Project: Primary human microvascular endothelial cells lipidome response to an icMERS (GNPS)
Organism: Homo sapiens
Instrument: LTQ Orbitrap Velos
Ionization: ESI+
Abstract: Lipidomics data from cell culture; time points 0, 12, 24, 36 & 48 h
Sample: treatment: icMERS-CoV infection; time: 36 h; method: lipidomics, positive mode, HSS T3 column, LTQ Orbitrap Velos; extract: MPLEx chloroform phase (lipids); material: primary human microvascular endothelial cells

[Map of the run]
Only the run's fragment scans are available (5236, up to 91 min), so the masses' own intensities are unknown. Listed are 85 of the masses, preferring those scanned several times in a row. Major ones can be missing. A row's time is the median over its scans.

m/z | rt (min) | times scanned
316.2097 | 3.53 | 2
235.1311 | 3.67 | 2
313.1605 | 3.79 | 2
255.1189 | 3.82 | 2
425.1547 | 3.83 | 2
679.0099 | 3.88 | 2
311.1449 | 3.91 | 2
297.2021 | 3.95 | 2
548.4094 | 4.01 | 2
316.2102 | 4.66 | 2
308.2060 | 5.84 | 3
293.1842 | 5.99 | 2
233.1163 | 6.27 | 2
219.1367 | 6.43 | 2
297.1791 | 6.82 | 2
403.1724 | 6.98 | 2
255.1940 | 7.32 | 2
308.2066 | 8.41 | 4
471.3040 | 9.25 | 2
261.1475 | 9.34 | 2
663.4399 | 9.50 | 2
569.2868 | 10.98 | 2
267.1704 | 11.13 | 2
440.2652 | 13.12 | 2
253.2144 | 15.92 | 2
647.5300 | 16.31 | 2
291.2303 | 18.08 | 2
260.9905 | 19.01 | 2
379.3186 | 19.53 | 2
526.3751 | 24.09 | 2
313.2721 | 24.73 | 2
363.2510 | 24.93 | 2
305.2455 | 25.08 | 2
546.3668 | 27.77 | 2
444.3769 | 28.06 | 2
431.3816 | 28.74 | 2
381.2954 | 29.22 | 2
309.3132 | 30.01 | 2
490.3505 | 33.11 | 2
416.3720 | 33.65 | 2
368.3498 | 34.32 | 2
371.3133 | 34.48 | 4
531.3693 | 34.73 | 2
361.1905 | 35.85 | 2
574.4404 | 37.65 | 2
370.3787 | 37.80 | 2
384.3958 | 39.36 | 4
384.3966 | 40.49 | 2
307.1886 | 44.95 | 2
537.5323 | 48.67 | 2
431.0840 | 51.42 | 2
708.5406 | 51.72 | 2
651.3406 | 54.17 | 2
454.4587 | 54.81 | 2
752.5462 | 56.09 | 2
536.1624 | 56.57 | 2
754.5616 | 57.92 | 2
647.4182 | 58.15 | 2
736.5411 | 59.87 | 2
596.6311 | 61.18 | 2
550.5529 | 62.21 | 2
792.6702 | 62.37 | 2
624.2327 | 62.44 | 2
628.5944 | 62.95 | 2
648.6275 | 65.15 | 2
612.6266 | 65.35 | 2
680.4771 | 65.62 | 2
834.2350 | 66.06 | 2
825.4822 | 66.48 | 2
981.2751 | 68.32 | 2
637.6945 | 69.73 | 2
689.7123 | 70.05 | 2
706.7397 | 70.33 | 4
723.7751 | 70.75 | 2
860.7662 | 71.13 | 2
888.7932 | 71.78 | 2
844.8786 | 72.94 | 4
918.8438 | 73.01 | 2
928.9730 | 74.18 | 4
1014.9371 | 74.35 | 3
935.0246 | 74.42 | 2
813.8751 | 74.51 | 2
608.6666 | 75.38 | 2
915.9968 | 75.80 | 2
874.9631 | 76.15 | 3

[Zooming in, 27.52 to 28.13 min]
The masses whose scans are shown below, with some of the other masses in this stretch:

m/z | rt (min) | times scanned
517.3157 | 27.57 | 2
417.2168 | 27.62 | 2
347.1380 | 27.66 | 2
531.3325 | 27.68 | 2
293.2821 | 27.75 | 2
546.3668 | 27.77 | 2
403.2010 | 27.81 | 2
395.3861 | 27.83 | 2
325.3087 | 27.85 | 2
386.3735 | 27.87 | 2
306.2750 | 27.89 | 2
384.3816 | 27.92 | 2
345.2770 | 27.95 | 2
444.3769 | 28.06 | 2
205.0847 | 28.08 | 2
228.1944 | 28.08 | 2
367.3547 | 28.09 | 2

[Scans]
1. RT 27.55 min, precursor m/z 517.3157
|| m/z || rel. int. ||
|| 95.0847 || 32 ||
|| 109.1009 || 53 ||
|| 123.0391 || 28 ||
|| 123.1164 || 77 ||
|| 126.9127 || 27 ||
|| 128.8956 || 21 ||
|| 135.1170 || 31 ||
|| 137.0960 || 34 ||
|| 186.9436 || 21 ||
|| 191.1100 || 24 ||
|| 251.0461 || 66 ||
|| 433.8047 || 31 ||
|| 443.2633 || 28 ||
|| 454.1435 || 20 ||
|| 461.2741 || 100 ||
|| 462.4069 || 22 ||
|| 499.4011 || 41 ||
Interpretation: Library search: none. Formula: undetermined. By mass alone: 137.0960 C9H13O+, 135.1170 C10H15+, 123.1164 C9H15+, 109.1009 C8H13+, 95.0847 C7H11+.

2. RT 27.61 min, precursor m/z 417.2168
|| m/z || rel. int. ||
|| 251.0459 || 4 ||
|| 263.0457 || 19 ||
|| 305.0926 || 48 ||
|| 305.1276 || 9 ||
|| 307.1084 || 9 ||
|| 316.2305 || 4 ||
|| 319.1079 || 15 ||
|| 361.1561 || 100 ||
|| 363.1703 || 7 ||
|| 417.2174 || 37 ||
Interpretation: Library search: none. Formula candidates: C24H34O4P+ 0.22. Mass differences fit C4H8 to 361.1561.

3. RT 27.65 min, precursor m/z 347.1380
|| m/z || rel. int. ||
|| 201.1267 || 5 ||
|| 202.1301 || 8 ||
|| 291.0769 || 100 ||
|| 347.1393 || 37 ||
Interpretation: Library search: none. Formula candidates: C18H20FN2O4+ 0.09. Mass differences fit C4H8 to 291.0769.

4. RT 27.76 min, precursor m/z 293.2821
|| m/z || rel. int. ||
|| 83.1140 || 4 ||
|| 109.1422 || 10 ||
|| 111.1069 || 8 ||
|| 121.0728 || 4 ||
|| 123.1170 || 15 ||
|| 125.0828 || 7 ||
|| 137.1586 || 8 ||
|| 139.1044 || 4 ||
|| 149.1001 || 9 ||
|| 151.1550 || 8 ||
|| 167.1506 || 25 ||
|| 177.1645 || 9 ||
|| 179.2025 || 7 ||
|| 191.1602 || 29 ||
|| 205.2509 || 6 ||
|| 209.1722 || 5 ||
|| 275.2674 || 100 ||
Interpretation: The ion is C20H37O+. A better scan would help confirm this.

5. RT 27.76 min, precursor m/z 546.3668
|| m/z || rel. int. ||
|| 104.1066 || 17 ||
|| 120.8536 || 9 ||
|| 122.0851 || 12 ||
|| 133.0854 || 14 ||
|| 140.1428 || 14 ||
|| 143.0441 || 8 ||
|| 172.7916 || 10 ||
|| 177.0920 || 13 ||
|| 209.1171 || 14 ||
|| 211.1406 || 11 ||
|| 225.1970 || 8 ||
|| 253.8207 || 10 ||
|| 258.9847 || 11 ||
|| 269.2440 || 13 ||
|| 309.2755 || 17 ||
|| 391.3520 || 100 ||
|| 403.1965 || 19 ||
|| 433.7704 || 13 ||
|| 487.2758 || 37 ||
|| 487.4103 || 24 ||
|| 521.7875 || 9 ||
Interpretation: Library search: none. Formula: undetermined. By mass alone: 143.0441 C5H7N2O3+, 140.1428 C9H18N+, 133.0854 C6H13O3+, 104.1066 C5H14NO+.

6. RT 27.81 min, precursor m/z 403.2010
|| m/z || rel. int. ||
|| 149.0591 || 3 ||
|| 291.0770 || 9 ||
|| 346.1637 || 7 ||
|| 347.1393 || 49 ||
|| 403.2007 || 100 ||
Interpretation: Best ion formula, uncertain: C23H32O4P+.
Peaks:
  403.2007 = precursor
  347.1393 = C19H24O4P+ loss of C4H8
  291.0770 = C15H16O4P+ loss of C8H16
Possible structures for C23H31O4P [M+H]+ (probability):
  Cc1cc2c(c(C(C)(C)C)c1)OP(=O)(O)Oc1c(cc(C)cc1C(C)(C)C)C2: 46%
  not listed: 54%

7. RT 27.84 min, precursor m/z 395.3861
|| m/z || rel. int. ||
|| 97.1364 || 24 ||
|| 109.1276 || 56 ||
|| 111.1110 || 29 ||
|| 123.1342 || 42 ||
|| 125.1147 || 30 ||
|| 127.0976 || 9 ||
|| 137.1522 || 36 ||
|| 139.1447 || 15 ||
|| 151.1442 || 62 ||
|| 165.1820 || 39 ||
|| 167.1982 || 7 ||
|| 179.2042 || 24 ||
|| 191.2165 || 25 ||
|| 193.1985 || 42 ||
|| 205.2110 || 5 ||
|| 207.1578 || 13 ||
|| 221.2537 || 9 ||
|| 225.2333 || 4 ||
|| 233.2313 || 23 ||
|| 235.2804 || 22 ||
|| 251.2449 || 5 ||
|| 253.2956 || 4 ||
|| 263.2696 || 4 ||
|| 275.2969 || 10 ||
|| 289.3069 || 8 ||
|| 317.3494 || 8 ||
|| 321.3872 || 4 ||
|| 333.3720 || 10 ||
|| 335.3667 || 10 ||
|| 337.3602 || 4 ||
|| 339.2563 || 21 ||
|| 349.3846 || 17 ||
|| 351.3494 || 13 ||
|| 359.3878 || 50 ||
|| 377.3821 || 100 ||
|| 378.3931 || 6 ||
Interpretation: The ion is C26H51O2+. A better scan would help confirm this. Much of the strong signal is not assigned to this ion.

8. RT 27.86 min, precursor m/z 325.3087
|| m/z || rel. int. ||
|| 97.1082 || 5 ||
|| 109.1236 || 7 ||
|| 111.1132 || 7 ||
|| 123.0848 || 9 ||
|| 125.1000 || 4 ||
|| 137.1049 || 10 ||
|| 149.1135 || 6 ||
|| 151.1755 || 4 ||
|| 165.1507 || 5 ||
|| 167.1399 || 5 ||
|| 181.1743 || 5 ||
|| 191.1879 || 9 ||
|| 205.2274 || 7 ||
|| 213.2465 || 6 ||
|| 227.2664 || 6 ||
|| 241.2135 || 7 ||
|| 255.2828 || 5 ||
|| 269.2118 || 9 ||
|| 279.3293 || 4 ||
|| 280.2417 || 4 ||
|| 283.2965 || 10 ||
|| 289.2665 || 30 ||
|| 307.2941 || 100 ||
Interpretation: The ion is C21H41O2+. A better scan would help confirm this.

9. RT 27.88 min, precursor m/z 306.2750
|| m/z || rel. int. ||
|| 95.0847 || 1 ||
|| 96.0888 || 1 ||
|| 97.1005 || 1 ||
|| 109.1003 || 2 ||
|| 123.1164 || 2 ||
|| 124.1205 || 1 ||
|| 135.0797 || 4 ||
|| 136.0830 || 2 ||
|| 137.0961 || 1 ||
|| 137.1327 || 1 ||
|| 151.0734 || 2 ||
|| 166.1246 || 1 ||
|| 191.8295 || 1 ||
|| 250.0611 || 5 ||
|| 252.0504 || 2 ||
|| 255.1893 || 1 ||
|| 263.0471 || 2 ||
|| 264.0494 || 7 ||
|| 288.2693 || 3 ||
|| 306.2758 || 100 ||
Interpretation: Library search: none. Formula: undetermined. By mass alone: 97.1005 C7H13+, 95.0847 C7H11+.

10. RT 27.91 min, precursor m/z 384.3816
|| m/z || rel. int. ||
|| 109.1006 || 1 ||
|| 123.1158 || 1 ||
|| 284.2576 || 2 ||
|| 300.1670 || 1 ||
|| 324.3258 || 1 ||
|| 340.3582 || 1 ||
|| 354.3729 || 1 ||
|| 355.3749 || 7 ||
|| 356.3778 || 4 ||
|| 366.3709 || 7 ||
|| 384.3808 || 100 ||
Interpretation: Best ion formula, uncertain: C24H50NO2+.
Peaks:
  384.3808 = precursor
  366.3709 = C24H48NO+ loss of H2O
  354.3729 = C23H48NO+ loss of CH2O
  324.3258 = C21H42NO+ loss of C3H8O
  284.2576 = C17H34NO2+ loss of C7H16
  123.1158 = C9H15+
  109.1006 = C8H13+
Possible structures for C24H49NO2 [M+H]+ (probability):
  CCCCCCCCCCCCCCCCCCNCCCCCC(=O)O: 31%
  8-(hexadecylamino)octanoic acid, CCCCCCCCCCCCCCCCNCCCCCCCC(=O)O: 10%
  NAE 22:0, CCCCCCCCCCCCCCCCCCCCCC(=O)NCCO: 7%
  not listed: 52%

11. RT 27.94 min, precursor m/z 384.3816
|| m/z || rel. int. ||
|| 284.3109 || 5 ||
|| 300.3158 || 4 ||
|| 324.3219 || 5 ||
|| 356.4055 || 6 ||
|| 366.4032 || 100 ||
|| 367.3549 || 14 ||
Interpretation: Best ion formula, uncertain: C24H50NO2+. A better scan would help confirm this. Much of the strong signal is not assigned to this ion.

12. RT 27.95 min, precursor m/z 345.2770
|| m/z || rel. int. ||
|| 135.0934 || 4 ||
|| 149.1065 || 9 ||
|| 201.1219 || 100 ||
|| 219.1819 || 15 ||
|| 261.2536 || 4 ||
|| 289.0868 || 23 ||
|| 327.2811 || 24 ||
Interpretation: The ion is C23H37O2+. A better scan would help confirm this.

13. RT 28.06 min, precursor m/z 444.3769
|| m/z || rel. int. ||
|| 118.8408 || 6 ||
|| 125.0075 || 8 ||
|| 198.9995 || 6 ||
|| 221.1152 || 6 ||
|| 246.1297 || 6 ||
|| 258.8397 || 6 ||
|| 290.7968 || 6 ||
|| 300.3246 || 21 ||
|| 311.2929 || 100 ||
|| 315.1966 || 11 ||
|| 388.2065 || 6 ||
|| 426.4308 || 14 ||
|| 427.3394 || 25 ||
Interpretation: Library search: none. Formula candidates: C24H50N3O4+ 0.22.

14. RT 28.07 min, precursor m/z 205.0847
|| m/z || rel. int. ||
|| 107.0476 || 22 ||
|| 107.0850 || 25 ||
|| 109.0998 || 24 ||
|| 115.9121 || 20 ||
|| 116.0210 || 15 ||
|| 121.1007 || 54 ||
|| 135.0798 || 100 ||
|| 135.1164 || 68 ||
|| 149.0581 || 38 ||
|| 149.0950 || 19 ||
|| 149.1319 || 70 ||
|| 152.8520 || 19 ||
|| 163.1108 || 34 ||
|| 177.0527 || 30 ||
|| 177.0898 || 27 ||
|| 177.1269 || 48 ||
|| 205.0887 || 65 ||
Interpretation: Best ion formula, uncertain: C12H13O3+.

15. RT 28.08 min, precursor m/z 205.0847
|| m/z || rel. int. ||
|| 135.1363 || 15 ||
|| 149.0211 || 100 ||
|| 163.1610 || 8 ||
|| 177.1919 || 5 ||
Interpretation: The ion is C12H13O3+. A better scan would help confirm this. Much of the strong signal is not assigned to this ion.

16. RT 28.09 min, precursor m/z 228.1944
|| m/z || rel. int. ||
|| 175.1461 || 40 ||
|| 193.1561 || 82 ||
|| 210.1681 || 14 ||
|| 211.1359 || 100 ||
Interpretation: Best ion formula, uncertain: C13H26NO2+. Much of the strong signal is not assigned to this ion.

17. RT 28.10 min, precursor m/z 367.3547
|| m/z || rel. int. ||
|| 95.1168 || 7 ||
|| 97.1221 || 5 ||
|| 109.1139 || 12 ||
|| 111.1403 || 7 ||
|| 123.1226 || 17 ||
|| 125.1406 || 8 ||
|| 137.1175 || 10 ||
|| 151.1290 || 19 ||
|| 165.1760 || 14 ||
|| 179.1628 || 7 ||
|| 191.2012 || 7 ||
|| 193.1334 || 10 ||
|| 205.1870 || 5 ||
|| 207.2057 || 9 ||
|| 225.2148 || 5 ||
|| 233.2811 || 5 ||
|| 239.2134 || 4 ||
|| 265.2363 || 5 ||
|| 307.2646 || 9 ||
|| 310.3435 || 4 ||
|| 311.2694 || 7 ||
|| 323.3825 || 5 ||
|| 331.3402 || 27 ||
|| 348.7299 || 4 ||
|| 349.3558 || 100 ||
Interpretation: Best ion formula, uncertain: C24H47O2+. Much of the strong signal is not assigned to this ion.

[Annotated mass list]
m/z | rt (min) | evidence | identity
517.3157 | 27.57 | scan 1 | no label
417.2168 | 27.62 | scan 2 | no label
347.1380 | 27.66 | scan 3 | no label
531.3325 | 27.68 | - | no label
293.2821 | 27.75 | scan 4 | probably C20H37O+
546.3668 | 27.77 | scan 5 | no label
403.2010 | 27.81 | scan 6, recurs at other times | tentatively C23H32O4P+ (perhaps background, or a peak's tail)
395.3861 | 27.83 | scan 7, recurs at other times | probably C26H51O2+ (the spectrum may be mixed) (perhaps background, or a peak's tail)
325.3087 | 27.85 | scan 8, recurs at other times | probably C21H41O2+ (perhaps background, or a peak's tail)
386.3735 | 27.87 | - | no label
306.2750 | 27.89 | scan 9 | no label
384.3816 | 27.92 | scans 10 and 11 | tentatively C24H50NO2+
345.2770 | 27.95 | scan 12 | probably C23H37O2+
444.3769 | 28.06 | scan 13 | no label
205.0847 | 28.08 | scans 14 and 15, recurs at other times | tentatively C12H13O3+ (perhaps background, or a peak's tail)
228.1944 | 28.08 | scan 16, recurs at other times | tentatively C13H26NO2+ (the spectrum may be mixed) (perhaps background, or a peak's tail)
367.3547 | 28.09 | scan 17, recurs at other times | tentatively C24H47O2+ (the spectrum may be mixed) (perhaps background, or a peak's tail)